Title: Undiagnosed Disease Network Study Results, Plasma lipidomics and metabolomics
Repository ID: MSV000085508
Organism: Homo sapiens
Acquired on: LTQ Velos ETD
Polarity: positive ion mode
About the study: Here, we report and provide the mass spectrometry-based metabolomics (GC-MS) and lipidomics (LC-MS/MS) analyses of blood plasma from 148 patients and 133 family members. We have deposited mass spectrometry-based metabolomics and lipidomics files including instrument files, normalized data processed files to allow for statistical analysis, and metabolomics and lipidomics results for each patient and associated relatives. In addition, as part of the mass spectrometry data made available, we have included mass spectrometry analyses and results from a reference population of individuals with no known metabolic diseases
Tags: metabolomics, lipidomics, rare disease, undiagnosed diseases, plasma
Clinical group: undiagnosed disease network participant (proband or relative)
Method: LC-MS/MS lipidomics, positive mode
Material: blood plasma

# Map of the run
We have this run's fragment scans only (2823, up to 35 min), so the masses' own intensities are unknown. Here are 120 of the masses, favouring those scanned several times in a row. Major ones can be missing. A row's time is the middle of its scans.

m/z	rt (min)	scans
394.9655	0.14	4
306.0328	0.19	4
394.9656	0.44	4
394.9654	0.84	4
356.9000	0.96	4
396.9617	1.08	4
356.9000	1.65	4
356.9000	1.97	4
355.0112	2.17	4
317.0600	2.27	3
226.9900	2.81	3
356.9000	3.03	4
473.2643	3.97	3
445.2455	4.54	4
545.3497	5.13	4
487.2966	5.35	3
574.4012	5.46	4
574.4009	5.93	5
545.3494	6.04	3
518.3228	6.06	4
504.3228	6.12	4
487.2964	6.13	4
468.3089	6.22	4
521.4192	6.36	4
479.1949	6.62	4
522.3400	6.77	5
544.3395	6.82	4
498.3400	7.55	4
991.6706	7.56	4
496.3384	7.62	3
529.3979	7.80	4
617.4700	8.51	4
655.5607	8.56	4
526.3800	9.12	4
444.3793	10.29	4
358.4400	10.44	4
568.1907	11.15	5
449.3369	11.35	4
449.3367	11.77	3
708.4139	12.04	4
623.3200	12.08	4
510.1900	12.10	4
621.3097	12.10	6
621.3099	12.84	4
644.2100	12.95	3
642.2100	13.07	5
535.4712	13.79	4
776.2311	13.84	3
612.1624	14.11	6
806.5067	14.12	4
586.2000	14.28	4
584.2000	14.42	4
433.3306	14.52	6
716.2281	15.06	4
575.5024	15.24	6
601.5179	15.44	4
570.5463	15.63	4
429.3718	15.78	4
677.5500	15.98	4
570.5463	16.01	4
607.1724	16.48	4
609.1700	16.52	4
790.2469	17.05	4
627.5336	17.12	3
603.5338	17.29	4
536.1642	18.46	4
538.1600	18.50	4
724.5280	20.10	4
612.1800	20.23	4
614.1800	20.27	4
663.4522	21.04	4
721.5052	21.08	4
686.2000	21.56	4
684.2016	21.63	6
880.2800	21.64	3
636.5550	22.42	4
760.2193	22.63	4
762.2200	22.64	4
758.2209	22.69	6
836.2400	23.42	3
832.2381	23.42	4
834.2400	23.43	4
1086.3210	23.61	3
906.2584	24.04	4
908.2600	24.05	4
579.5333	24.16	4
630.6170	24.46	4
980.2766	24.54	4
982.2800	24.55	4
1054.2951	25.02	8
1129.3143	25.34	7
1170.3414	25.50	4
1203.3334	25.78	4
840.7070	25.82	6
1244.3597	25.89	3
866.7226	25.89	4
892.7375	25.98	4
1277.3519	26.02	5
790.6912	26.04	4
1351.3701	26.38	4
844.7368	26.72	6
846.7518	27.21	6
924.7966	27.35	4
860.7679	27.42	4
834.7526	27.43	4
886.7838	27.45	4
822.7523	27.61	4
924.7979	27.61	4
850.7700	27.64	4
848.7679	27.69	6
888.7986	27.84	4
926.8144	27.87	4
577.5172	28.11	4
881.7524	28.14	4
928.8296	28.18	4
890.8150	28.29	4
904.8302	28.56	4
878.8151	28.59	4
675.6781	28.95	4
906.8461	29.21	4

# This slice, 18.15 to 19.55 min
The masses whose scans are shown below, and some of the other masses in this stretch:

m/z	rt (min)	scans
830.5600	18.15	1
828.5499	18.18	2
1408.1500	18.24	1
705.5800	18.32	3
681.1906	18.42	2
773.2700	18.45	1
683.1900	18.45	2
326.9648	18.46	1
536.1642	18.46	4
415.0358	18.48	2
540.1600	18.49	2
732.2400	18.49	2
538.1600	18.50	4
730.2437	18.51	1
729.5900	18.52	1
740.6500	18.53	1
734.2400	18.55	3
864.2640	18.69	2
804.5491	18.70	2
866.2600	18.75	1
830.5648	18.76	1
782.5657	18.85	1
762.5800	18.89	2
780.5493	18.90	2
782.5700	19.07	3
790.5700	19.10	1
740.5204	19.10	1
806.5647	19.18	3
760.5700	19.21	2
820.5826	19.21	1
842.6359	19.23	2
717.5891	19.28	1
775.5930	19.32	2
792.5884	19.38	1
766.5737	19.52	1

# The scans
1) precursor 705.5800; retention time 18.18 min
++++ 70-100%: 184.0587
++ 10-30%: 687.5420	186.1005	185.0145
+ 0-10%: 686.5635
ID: Ion formula probably C40H82O7P+. This scan alone may not settle the call.

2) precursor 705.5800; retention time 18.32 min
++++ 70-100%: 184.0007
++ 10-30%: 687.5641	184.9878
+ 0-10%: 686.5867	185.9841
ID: Ion formula probably C40H82O7P+. This scan alone may not settle the call.

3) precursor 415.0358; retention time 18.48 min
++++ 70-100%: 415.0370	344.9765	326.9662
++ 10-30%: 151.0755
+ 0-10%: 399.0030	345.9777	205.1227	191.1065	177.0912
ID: Reads as inorganic or metal-containing ion. This scan alone may not settle the call. Estimated probability 0.78.

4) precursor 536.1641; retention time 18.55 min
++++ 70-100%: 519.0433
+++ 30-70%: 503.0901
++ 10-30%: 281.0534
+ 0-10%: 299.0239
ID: Reads as siloxane background ion. This scan alone may not settle the call. Estimated probability 0.93.

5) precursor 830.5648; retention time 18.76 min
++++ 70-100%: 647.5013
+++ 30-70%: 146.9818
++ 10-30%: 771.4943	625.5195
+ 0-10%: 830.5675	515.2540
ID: Likely formula C46H82NO8P ([M+Na]+, ion C46H82NNaO8P+). Estimated probability 0.78. Class: Glycerophospholipids.
Annotated peaks: 146.9818 C2H5NaO4P+; 625.5195 C41H69O4+; 771.4943 C43H73NaO8P+; 830.5675 C46H82NNaO8P+ (precursor)

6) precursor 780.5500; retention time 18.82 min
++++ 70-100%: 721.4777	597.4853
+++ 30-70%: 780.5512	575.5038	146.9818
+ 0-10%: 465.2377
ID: Likely formula C42H80NO8P ([M+Na]+, ion C42H80NNaO8P+). Estimated probability 0.83.
Annotated peaks: 146.9818 C2H5NaO4P+; 575.5038 C37H67O4+; 721.4777 C39H71NaO8P+; 780.5512 C42H80NNaO8P+ (precursor)

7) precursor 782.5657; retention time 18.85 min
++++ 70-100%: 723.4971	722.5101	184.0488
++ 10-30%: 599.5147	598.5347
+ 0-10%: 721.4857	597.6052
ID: Ion formula probably C44H81NO8P+. Estimated probability 0.73. Class: Glycerophospholipids.
Annotated peaks: 599.5147 C36H72O4P+; 722.5101 C41H73NO7P+; 723.4971 C41H72O8P+

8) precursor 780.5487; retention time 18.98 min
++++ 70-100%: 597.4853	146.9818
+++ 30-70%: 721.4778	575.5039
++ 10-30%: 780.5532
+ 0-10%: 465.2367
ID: Likely formula C42H80NO8P ([M+Na]+, ion C42H80NNaO8P+). Estimated probability 0.83. Class: Glycerophospholipids.
Annotated peaks: 146.9818 C2H5NaO4P+; 465.2367 C23H39NaO6P+; 575.5039 C37H67O4+; 721.4778 C39H71NaO8P+; 780.5532 C42H80NNaO8P+ (precursor)

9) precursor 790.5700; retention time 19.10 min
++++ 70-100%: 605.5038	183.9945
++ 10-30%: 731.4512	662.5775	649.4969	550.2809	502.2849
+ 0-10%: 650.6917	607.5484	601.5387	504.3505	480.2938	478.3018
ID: Ion formula probably C46H81NO7P+. This scan alone may not settle the call. Estimated probability 0.76.
Annotated peaks: 502.2849 C29H43O5P+•; 605.5038 C38H70O3P+; 649.4969 C39H70O5P+

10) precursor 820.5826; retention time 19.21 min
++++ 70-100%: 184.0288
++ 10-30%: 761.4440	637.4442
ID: Ion formula probably C47H83NO8P+.
Annotated peaks: 184.0288 C8H9O3P+•; 637.4442 C36H64NO6P+•

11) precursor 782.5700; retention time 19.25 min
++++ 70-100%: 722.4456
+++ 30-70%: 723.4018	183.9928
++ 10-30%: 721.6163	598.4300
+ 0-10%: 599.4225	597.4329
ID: Ion formula probably C44H81NO8P+. This scan alone may not settle the call. Some main peaks are unassigned, so the spectrum may be mixed.

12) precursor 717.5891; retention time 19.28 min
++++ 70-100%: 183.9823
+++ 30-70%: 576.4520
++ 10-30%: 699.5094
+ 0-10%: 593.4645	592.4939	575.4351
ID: Ion formula probably C40H82N2O6P+. This scan alone may not settle the call. Some main peaks are unassigned, so the spectrum may be mixed.

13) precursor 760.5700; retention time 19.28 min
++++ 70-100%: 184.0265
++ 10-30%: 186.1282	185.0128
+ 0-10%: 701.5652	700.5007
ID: Ion formula probably C45H78NO8+. This scan alone may not settle the call. Some main peaks are unassigned, so the spectrum may be mixed.

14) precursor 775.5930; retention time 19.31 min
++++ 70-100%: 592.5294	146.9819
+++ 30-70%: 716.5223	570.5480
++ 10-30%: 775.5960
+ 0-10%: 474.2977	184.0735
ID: Ion formula probably C42H84N2O8P+. This scan alone may not settle the call. Estimated probability 0.78.
Annotated peaks: 474.2977 C24H45NO6P+; 592.5294 C37H70NO4+; 716.5223 C39H75NO8P+; 775.5960 C42H84N2O8P+ (precursor)

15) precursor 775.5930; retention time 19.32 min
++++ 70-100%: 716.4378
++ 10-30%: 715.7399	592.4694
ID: Ion formula probably C42H84N2O8P+. This scan alone may not settle the call. Some main peaks are unassigned, so the spectrum may be mixed.

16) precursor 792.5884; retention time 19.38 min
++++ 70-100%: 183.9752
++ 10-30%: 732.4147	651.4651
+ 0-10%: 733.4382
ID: Ion formula probably C46H83NO7P+.

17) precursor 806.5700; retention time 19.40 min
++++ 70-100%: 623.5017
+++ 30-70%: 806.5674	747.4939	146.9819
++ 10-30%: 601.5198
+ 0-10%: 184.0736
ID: Probably PC 36:3, C44H82NO8P, as [M+Na]+. Estimated probability 0.84.
Annotated peaks: 146.9819 C2H5NaO4P+; 601.5198 C39H69O4+; 747.4939 C41H73NaO8P+; 806.5674 C44H82NNaO8P+ (precursor)

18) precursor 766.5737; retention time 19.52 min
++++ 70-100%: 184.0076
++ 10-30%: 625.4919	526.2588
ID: Probably PC 36:3, C44H82NO8P, as [M+H-H2O]+. Estimated probability 0.78.

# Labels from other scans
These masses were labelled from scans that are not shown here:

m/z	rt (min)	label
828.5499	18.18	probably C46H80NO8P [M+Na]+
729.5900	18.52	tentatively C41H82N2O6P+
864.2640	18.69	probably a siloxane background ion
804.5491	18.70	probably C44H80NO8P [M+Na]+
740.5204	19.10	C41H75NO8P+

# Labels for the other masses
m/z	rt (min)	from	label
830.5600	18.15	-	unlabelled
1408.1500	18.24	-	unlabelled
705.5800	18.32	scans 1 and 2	tentatively C40H82O7P+
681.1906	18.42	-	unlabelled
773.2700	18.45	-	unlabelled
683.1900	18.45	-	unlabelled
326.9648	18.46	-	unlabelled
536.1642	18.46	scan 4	probably a siloxane background ion
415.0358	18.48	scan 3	probably an inorganic or metal-containing ion
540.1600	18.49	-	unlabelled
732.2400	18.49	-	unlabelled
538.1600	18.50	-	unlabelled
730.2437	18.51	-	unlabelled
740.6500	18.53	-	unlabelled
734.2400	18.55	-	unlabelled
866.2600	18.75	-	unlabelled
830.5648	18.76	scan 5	probably C46H82NO8P [M+Na]+
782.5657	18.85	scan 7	tentatively C44H81NO8P+
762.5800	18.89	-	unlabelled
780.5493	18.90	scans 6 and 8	probably C42H80NO8P [M+Na]+
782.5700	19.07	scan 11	tentatively C44H81NO8P+ (the spectrum may be mixed)
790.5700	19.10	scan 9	tentatively C46H81NO7P+
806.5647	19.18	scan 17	likely PC 36:3, C44H82NO8P [M+Na]+
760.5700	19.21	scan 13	tentatively C45H78NO8+ (the spectrum may be mixed)
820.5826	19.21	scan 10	tentatively C47H83NO8P+
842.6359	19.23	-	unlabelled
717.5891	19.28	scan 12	tentatively C40H82N2O6P+ (the spectrum may be mixed)
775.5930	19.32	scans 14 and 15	tentatively C42H84N2O8P+
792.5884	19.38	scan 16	tentatively C46H83NO7P+
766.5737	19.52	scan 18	likely PC 36:3, C44H82NO8P [M+H-H2O]+